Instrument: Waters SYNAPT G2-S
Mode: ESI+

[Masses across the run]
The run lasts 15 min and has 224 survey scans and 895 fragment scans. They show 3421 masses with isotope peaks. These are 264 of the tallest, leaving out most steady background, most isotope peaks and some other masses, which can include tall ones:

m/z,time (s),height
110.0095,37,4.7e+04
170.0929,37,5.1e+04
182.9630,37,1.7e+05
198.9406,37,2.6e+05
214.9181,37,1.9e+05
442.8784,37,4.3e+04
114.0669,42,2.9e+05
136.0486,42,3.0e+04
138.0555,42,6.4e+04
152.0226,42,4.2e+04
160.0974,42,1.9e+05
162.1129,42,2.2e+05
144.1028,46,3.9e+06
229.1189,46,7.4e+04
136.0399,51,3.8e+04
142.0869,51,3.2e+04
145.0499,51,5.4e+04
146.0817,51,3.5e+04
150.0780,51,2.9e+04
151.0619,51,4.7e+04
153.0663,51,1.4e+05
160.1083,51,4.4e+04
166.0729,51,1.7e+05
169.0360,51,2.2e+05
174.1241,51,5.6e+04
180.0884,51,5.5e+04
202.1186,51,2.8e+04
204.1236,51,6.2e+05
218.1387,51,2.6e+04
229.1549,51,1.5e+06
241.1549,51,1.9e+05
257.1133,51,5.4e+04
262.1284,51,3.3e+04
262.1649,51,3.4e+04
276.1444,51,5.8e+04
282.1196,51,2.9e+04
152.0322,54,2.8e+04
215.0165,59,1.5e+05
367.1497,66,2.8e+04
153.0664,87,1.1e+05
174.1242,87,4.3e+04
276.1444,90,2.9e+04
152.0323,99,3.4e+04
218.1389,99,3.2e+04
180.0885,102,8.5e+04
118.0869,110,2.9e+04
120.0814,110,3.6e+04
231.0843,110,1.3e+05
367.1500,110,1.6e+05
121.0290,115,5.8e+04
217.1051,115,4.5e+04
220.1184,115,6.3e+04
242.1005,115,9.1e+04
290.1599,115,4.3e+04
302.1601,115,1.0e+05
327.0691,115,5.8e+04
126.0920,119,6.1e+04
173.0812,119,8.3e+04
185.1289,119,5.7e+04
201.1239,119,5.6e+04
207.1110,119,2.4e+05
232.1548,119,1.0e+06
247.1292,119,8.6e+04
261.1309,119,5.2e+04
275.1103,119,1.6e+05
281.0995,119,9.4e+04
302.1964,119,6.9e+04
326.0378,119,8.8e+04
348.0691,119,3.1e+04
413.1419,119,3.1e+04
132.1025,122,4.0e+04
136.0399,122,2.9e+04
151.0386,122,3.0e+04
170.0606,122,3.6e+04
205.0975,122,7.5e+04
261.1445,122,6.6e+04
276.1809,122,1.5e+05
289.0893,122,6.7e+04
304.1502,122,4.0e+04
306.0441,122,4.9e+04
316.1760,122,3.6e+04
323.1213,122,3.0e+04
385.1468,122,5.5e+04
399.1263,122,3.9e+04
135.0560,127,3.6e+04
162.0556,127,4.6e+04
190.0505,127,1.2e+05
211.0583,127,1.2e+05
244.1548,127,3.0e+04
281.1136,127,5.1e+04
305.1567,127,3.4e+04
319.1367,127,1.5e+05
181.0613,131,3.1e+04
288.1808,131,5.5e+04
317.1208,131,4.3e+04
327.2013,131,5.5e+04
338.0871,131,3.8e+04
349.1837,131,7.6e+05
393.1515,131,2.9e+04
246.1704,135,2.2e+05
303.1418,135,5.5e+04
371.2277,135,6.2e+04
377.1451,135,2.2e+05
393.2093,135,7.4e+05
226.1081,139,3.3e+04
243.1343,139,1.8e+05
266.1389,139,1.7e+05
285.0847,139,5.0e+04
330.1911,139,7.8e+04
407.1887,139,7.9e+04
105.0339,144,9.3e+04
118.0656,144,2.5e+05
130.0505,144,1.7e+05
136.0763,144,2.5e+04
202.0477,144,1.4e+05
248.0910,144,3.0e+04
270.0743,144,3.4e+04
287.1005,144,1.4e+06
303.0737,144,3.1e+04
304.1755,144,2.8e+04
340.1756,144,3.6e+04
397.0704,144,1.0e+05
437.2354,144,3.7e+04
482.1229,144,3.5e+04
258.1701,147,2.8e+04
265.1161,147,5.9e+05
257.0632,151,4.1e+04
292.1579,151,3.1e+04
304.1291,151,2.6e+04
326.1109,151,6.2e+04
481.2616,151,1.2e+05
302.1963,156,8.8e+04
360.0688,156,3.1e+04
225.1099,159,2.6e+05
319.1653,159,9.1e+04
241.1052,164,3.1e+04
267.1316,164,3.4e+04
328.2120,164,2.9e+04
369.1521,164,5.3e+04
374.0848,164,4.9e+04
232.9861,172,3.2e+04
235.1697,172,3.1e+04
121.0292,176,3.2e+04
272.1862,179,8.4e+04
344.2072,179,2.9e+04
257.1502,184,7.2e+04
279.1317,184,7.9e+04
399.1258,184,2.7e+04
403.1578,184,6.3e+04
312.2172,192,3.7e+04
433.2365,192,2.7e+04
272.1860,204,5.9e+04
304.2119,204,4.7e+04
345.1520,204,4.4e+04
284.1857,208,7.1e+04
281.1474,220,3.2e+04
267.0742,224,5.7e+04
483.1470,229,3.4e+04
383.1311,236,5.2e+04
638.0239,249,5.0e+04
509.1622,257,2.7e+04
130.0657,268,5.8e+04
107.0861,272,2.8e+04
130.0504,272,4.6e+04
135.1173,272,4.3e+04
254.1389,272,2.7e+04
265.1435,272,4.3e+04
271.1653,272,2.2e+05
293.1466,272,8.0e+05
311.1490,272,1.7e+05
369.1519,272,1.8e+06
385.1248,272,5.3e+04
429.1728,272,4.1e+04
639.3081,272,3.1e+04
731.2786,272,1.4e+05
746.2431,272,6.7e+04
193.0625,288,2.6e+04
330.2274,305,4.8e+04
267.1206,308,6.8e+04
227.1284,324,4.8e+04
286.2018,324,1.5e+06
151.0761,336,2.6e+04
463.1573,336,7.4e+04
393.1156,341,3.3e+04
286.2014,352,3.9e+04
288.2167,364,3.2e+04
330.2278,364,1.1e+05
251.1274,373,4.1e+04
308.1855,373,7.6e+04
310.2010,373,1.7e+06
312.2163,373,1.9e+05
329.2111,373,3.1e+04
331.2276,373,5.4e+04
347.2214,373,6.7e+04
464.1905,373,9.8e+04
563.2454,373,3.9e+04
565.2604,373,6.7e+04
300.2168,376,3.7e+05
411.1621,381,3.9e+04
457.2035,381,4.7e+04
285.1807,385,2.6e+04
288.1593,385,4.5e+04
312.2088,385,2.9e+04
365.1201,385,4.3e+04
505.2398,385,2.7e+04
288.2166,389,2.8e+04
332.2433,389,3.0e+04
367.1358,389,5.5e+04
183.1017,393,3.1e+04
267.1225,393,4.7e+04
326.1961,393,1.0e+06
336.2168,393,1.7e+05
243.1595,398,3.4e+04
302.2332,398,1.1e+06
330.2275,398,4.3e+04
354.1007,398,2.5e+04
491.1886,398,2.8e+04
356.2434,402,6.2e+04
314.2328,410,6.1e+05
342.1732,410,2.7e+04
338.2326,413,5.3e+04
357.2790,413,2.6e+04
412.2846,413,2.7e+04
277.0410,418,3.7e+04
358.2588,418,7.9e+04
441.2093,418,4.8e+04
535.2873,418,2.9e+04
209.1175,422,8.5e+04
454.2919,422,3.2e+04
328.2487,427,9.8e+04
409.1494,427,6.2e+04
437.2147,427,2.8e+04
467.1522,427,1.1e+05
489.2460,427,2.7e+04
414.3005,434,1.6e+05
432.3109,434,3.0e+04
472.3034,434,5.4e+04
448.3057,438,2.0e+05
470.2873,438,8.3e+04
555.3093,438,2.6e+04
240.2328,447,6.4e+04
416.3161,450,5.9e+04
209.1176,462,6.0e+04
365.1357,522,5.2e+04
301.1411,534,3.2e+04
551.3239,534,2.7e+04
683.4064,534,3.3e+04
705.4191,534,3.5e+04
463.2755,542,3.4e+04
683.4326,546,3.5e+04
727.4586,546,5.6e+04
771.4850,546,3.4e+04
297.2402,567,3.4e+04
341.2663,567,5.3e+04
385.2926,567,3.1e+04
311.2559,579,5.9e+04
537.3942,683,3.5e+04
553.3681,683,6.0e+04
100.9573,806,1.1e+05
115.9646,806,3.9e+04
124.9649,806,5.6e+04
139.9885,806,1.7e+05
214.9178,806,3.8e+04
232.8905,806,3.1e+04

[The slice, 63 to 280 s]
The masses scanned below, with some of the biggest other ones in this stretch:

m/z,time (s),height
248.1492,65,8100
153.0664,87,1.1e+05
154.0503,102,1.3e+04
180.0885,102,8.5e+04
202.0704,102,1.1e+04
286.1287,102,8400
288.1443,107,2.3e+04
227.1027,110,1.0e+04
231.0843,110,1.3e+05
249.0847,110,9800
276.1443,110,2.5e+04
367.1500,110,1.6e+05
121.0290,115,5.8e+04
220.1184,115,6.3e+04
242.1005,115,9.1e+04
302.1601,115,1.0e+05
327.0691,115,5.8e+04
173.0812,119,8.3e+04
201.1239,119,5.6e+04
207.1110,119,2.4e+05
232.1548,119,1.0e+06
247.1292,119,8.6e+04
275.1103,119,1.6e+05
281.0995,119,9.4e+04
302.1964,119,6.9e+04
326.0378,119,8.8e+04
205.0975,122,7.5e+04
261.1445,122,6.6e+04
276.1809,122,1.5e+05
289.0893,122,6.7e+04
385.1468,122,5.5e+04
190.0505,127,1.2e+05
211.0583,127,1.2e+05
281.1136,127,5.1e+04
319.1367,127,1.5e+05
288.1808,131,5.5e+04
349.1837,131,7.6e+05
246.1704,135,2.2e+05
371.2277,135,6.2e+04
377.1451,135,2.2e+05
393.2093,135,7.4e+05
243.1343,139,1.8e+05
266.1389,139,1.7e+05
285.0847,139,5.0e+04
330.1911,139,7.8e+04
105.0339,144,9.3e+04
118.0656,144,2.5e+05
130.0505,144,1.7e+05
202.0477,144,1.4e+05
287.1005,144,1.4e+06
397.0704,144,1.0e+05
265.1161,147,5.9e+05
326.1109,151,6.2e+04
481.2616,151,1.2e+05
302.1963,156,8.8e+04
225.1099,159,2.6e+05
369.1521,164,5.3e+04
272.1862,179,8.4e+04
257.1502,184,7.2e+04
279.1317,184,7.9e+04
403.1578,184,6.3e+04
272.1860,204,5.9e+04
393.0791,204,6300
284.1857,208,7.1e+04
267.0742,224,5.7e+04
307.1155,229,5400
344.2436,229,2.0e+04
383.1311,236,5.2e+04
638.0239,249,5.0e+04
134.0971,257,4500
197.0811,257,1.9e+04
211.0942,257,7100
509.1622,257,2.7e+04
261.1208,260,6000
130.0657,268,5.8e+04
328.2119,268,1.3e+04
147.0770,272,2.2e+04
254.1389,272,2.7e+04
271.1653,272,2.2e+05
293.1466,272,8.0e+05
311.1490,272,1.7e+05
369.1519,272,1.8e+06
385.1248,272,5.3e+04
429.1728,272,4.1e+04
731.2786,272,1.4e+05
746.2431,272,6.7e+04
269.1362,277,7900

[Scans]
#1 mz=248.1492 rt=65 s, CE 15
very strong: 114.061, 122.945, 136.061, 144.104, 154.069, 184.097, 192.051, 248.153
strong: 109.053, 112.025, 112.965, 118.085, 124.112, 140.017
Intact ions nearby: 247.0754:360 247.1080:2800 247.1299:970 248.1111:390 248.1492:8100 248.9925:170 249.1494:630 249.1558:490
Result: Fragments with one fitting formula: 124.112 C8H14N+, 118.085 C5H12NO2+.

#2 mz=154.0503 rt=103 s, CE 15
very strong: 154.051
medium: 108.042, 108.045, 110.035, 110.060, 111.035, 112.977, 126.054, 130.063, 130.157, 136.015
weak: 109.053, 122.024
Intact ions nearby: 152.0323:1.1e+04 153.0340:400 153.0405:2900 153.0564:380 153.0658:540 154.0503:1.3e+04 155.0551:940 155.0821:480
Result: Best ion formula, uncertain: C7H8NO3+. Estimated probability 0.84.
Assigned peaks: 108.045: C6H6NO+ loss of CH2O2 | 110.060: C6H8NO+ loss of CO2 | 122.024: C6H4NO2+ loss of CH4O | 154.051: precursor
Chance of each structure for C7H7NO3 [M+H]+: 5-hydroxy-6-methylpyridine-3-carboxylic acid, Cc1ncc(C(=O)O)cc1O: 0.10 | 3-amino-5-hydroxybenzoic acid, Nc1cc(O)cc(C(=O)O)c1: 0.05 | 1-methyl-3aH-pyrano[3,2-d][1,3]oxazol-2-one, CN1C(=O)OC2OC=CC=C21: 0.04 | none of these: 0.81

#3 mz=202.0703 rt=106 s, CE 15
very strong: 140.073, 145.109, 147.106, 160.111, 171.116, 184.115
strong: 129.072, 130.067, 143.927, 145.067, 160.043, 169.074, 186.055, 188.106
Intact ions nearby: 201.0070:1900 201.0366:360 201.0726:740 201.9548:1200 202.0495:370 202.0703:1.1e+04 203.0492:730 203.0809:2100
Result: Best ion formula, uncertain: C7H9N5NaO+. Another ion of the same compound would help confirm this. Much of the strong signal is not assigned to this ion.

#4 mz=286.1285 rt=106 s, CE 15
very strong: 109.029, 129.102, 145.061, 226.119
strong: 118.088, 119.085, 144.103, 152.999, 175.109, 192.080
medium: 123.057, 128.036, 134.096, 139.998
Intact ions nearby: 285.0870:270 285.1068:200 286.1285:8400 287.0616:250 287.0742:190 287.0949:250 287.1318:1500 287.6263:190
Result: Best ion formula, uncertain: C13H20NO6+. A better scan would help confirm this.

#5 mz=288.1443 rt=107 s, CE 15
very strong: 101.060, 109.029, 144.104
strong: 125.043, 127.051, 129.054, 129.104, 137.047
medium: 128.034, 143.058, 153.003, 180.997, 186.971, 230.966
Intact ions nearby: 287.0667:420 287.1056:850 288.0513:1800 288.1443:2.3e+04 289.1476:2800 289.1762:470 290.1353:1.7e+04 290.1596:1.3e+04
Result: Fragments with one fitting formula: 128.034 C5H6NO3+.

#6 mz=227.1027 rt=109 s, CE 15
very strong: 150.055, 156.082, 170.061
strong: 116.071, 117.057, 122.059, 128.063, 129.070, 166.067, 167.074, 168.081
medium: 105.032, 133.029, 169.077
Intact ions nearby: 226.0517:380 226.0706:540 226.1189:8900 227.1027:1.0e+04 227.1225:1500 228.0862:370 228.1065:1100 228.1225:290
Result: Best ion formula, uncertain: C10H15N2O4+. Another ion of the same compound would help confirm this. Much of the strong signal is not assigned to this ion.

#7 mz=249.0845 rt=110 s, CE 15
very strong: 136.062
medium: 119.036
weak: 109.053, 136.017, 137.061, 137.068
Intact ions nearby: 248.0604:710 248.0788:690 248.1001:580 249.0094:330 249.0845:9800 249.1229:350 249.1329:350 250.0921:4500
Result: Best ion formula, uncertain: C10H14N2NaO4+. Estimated probability 0.75.
Chance of each structure for C10H14N2O4 [M+Na]+: Proxibarbal, C=CCC1(CC(C)O)C(=O)NC(=O)NC1=O: 0.18 | none of these: 0.82

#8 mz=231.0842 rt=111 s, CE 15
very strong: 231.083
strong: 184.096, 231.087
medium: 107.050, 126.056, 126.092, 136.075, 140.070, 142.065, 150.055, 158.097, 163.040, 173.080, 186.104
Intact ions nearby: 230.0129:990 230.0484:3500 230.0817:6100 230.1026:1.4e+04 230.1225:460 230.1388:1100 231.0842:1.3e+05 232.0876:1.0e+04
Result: Fragments with one fitting formula: 158.097 C11H12N+.

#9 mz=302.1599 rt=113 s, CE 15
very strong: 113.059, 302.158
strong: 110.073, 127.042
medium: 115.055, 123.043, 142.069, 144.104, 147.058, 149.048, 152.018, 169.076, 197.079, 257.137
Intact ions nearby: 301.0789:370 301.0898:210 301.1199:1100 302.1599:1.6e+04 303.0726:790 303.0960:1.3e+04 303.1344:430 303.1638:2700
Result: Best ion formula, uncertain: C14H24NO6+. A better scan would help confirm this. Estimated probability 0.80.
Assigned peaks: 113.059: C6H9O2+ loss of C8H15NO4 | 115.055: C9H7+ | 123.043: C7H7O2+ loss of C7H17NO4 | 152.018: C3H6NO6+ loss of C11H18 | 197.079: C10H13O4+ loss of C4H11NO2 | 257.137: C13H21O5+ loss of CH3NO | 302.158: precursor

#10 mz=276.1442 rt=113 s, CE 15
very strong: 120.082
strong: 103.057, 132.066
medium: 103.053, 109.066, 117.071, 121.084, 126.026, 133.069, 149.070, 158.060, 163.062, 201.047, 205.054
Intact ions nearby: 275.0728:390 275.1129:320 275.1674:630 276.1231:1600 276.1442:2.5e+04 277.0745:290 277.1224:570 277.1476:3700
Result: Best ion formula, uncertain: C12H22NO6+. The call may need more than this one scan. Estimated probability 0.52.
Assigned peaks: 103.053: C8H7+ | 117.071: C9H9+ | 120.082: C8H10N+ | 132.066: C5H10NO3+ loss of C7H12O3 | 158.060: C10H8NO+ | 163.062: C6H11O5+ loss of C6H11NO

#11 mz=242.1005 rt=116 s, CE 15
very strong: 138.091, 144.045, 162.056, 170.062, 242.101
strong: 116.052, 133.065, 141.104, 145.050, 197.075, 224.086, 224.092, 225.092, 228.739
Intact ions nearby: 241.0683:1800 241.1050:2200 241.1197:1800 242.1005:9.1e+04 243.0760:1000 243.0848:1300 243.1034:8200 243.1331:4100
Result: Best ion formula, uncertain: C9H17NNaO5+. Another ion of the same compound would help confirm this. Much of the strong signal is not assigned to this ion.

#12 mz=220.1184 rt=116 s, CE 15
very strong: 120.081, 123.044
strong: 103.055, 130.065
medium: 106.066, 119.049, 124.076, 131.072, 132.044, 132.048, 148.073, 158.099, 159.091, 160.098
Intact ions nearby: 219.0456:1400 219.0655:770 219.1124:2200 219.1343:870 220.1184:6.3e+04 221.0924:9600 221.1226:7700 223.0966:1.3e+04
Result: Likely pantothenic acid, CC(C)(CO)C(O)C(=O)NCCC(=O)O (C9H17NO5, [M+H]+). A better scan would help confirm this. Estimated probability 0.75.
Assigned peaks: 103.055: C8H7+ | 106.066: C7H8N+ | 119.049: C8H7O+ | 120.081: C8H10N+ | 123.044: C7H7O2+ | 124.076: C7H10NO+ | 130.065: C9H8N+ | 131.072: C6H11O3+ loss of C3H7NO2 | 132.044: C8H6NO+ | 160.098: C7H14NO3+ loss of C2H4O2
Chance of each structure for C9H17NO5 [M+H]+: pantothenic acid, CC(C)(CO)C(O)C(=O)NCCC(=O)O: 0.75 | 3-[(2,4-dihydroxy-4-methylpentanoyl)amino]propanoic acid, CC(C)(O)CC(O)C(=O)NCCC(=O)O: 0.03 | none of these: 0.22

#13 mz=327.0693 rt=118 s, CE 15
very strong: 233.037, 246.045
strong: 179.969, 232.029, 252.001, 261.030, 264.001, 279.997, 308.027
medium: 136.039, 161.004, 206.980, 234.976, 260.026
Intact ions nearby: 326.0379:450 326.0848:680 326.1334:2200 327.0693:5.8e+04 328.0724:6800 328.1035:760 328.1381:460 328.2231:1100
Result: Reads as calcium adduct ion (CaC12H19N2O4S+). Estimated probability 0.57.

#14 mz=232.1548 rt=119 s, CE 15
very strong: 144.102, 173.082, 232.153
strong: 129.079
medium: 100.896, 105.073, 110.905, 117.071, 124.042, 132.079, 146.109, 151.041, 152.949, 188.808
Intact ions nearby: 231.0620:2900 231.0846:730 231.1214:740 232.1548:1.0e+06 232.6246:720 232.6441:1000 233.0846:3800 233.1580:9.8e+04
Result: Best ion formula, uncertain: C11H22NO4+. Estimated probability 0.87.
Assigned peaks: 117.071: C9H9+ | 144.102: C7H14NO2+ loss of C4H8O2 | 173.082: C8H13O4+ loss of C3H9N | 232.153: precursor

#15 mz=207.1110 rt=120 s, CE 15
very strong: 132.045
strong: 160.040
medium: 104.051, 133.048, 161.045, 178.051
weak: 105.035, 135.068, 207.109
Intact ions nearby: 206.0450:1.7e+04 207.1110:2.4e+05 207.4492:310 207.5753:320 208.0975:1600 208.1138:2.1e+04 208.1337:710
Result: Ranked ion formulas (unconfirmed): C11H15N2O2+, score 0.28.

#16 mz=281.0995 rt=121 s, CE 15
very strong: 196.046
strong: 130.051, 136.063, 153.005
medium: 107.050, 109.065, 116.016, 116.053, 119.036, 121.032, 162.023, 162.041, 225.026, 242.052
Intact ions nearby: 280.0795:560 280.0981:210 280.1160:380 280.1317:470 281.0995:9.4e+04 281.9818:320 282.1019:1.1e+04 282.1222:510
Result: Likely formula C10H12N6O4 ([M+H]+, ion C10H13N6O4+). A better scan would help confirm this. Estimated probability 0.73.
Assigned peaks: 119.036: C5H3N4+ loss of C5H10N2O4 | 130.051: C5H8NO3+ loss of C5H5N5O | 136.063: C5H6N5+ loss of C5H7NO4 | 153.005: C4HN4O3+ loss of C6H12N2O | 162.041: C6H4N5O+ loss of C4H9NO3 | 196.046: C6H6N5O3+ loss of C4H7NO
Chance of each structure for C10H12N6O4 [M+H]+: 3-hydroxy-2-(7H-purin-6-ylcarbamoylamino)butanoic acid, CC(O)C(NC(=O)Nc1ncnc2nc[nH]c12)C(=O)O: 0.15 | none of these: 0.85

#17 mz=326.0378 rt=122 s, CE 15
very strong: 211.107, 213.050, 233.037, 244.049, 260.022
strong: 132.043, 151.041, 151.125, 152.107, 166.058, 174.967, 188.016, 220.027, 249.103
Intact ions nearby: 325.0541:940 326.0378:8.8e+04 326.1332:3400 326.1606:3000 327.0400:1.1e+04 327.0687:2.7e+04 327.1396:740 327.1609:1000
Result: Tentatively Urothion, CSc1c(C(O)CO)sc2nc3nc(N)[nH]c(=O)c3nc12 (C11H11N5O3S2, [M+H]+).

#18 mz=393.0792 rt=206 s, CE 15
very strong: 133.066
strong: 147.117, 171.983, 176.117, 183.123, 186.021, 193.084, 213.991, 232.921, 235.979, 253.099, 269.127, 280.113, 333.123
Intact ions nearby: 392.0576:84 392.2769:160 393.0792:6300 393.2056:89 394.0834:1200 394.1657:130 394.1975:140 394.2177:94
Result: Fragments with one fitting formula: 147.117 C11H15+.

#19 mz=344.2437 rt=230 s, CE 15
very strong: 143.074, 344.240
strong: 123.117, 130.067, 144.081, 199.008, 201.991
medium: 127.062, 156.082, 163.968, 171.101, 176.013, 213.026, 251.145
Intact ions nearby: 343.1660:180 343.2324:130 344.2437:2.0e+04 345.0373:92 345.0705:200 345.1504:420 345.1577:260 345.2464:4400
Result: Fragments with one fitting formula: 156.082 C11H10N+, 123.117 C9H15+.

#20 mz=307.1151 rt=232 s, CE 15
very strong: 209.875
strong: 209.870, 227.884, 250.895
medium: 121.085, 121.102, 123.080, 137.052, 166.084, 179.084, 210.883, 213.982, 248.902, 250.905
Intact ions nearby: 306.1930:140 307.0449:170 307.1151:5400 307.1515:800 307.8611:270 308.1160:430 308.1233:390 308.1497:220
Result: Fragments with one fitting formula: 121.102 C9H13+, 121.085 C5H13O3+.

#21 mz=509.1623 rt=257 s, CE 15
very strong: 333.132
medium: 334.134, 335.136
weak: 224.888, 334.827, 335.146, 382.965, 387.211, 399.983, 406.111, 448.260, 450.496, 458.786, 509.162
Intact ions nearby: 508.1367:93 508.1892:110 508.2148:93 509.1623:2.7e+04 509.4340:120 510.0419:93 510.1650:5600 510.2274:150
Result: Best ion formula, uncertain: C22H30NaO12+. A better scan would help confirm this. Estimated probability 0.72.
Assigned peaks: 333.132: C16H22NaO6+ loss of C6H8O6 | 509.162: precursor

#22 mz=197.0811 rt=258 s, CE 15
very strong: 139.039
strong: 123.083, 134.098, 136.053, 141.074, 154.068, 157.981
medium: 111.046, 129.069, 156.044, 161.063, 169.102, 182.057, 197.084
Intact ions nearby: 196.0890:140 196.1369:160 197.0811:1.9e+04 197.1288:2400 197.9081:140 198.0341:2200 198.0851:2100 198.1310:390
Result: Best ion formula, uncertain: C10H13O4+. Much of the strong signal is not assigned to this ion.

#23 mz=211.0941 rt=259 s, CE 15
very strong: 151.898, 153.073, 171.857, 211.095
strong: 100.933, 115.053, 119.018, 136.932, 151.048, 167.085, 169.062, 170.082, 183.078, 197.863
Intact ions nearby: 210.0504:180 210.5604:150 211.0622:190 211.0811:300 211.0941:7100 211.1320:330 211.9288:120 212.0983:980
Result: Best ion formula, uncertain: C9H16NaO4+. Another ion of the same compound would help confirm this. Much of the strong signal is not assigned to this ion.

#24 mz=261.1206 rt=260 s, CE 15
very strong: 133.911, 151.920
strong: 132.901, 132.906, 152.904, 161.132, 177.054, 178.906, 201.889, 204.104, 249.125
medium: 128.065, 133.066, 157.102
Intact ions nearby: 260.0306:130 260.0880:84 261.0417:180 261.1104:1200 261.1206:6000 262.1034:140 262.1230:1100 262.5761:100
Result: The ion is C12H18N2NaO3+. Another ion of the same compound would help confirm this. Much of the strong signal is not assigned to this ion.

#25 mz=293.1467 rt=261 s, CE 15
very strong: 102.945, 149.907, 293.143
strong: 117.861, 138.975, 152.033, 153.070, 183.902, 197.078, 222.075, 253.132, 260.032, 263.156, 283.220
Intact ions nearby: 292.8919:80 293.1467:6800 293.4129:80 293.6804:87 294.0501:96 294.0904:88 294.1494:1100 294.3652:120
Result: No annotation.

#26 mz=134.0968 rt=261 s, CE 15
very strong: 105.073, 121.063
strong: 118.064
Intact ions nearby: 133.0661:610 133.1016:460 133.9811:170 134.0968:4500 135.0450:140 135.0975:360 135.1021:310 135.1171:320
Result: Best ion formula, uncertain: C9H12N+. Much of the strong signal is not assigned to this ion.

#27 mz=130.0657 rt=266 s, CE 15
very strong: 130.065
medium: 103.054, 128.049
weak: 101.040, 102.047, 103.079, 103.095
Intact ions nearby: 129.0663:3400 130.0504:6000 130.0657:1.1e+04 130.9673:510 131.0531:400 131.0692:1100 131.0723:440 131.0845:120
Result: The ion is C9H8N+. Estimated probability 1.00.
Assigned peaks: 101.040: C8H5+ loss of CH3N | 103.054: C8H7+ loss of HCN | 130.065: precursor

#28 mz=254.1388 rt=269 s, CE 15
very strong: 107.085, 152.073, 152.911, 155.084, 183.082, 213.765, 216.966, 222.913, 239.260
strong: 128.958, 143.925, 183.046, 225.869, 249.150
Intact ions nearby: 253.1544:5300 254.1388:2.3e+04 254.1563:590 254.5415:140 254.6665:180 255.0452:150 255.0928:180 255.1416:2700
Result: Best ion formula, uncertain: C13H20NO4+. A better scan would help confirm this. Much of the strong signal is not assigned to this ion.

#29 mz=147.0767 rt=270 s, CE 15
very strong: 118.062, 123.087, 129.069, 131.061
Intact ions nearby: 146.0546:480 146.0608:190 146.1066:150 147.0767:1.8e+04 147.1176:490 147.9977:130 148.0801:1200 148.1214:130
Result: Best ion formula, uncertain: C5H11N2O3+.

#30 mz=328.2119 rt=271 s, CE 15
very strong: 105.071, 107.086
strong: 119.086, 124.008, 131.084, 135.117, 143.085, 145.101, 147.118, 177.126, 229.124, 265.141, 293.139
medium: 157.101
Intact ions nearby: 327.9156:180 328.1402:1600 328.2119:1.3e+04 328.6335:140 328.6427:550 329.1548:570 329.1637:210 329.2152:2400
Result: Best ion formula, uncertain: C17H30NO5+. Estimated probability 0.59.
Assigned peaks: 105.071: C8H9+ | 107.086: C8H11+ | 119.086: C9H11+ | 135.117: C10H15+ loss of C7H15NO5 | 143.085: C11H11+ | 145.101: C11H13+ | 147.118: C11H15+ loss of C6H15NO5 | 157.101: C12H13+ | 229.124: C15H17O2+ | 265.141: C15H21O4+

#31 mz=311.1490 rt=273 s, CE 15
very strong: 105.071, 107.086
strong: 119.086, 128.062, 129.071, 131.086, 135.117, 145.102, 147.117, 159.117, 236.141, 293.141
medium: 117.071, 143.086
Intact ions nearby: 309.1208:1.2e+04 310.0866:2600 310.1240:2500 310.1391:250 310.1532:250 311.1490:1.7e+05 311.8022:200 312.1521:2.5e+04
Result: Likely formula C16H22O6 ([M+H]+, ion C16H23O6+). Estimated probability 0.90.
Assigned peaks: 105.071: C8H9+ | 107.086: C8H11+ | 117.071: C9H9+ loss of C7H14O6 | 119.086: C9H11+ loss of C7H12O6 | 129.071: C10H9+ loss of C6H14O6 | 131.086: C10H11+ loss of C6H12O6 | 135.117: C10H15+ loss of C6H8O6 | 143.086: C11H11+ loss of C5H12O6 | 145.102: C11H13+ loss of C5H10O6 | 147.117: C11H15+ loss of C5H8O6 | 159.117: C12H15+ loss of C4H8O6 | 293.141: C16H21O5+ loss of H2O

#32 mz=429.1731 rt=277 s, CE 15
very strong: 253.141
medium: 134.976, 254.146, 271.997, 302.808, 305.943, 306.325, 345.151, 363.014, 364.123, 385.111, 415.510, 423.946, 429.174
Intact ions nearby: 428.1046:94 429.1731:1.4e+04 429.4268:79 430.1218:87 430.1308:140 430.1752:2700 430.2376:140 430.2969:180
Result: The ion is C18H30NaO10+. A better scan would help confirm this. Estimated probability 0.96.
Assigned peaks: 253.141: C12H22NaO4+ loss of C6H8O6 | 345.151: C14H26NaO8+ loss of C4H4O2 | 385.111: C15H22NaO10+ loss of C3H8 | 429.174: precursor

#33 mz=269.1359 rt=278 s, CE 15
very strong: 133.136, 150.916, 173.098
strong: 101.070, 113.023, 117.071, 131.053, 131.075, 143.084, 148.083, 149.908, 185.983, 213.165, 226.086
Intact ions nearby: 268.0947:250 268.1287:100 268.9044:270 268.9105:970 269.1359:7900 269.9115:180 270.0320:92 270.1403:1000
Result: Fragments with one fitting formula: 117.071 C9H9+, 101.070 C4H9N2O+.

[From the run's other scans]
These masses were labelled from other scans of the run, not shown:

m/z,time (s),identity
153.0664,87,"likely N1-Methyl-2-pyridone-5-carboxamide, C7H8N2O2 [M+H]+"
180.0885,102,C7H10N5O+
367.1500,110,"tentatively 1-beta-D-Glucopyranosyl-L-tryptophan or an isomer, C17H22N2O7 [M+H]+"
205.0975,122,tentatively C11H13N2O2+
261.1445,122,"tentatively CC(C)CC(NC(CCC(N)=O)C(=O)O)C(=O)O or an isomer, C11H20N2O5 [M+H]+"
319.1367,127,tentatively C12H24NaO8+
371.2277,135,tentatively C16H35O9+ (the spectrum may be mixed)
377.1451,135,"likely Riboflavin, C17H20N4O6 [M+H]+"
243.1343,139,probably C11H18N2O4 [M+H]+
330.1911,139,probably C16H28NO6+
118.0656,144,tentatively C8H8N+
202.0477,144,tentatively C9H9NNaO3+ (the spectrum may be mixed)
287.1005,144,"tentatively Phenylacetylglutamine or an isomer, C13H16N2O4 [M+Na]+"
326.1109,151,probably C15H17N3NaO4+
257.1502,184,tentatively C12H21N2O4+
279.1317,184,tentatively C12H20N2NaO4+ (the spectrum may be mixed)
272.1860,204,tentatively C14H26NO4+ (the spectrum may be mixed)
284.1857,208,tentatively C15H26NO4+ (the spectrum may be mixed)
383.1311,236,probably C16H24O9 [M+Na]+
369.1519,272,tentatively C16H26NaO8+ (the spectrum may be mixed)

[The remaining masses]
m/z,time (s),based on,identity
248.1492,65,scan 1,unknown
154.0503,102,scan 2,tentatively C7H8NO3+
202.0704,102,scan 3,tentatively C7H9N5NaO+ (the spectrum may be mixed)
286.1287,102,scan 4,tentatively C13H20NO6+
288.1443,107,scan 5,unknown
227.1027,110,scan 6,tentatively C10H15N2O4+ (the spectrum may be mixed)
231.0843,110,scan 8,unknown
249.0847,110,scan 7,tentatively C10H14N2NaO4+
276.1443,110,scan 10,tentatively C12H22NO6+
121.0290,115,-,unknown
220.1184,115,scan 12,"likely pantothenic acid, C9H17NO5 [M+H]+"
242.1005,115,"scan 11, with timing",probably [M+Na]+ of the molecule that gives 220.1184 (likely pantothenic acid)
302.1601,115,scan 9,tentatively C14H24NO6+
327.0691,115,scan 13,probably a calcium adduct ion
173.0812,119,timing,probably an in-source fragment of the molecule that gives 232.1548 (tentatively C11H22NO4+)
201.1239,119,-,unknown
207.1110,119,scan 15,unknown
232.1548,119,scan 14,tentatively C11H22NO4+
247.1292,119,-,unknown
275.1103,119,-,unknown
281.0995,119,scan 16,probably C10H12N6O4 [M+H]+
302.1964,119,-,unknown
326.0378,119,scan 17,"tentatively Urothion, C11H11N5O3S2 [M+H]+"
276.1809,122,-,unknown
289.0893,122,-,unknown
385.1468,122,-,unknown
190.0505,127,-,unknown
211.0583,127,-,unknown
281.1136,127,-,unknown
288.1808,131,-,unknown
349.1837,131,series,"probably an ethoxylated polymer, one of a series 44.026 Da apart in neutral mass"
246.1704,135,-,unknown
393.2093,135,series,"probably an ethoxylated polymer, one of a series 44.026 Da apart in neutral mass"
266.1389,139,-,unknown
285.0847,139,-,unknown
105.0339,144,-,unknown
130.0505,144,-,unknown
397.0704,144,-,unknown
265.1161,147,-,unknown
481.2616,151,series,"probably an ethoxylated polymer, one of a series 44.026 Da apart in neutral mass"
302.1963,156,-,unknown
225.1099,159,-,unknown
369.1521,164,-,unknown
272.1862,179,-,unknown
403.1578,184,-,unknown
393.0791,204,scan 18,unknown
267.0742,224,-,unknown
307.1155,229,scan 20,unknown
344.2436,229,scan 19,unknown
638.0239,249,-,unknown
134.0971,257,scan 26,tentatively C9H12N+ (the spectrum may be mixed)
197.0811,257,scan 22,tentatively C10H13O4+ (the spectrum may be mixed)
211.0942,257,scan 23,tentatively C9H16NaO4+ (the spectrum may be mixed)
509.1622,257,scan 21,tentatively C22H30NaO12+
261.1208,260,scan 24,probably C12H18N2NaO3+ (the spectrum may be mixed)
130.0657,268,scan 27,C9H8N+
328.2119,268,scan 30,tentatively C17H30NO5+
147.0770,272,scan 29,tentatively C5H11N2O3+
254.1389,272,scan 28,tentatively C13H20NO4+ (the spectrum may be mixed)
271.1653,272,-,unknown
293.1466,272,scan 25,unknown
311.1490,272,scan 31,probably C16H22O6 [M+H]+
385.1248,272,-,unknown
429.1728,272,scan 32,probably C18H30NaO10+
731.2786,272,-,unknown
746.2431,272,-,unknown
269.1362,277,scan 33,unknown

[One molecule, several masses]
- At 115 s, 2 masses probably come from one molecule, likely pantothenic acid (C9H17NO5): 220.1184 [M+H]+ and 242.1005 [M+Na]+.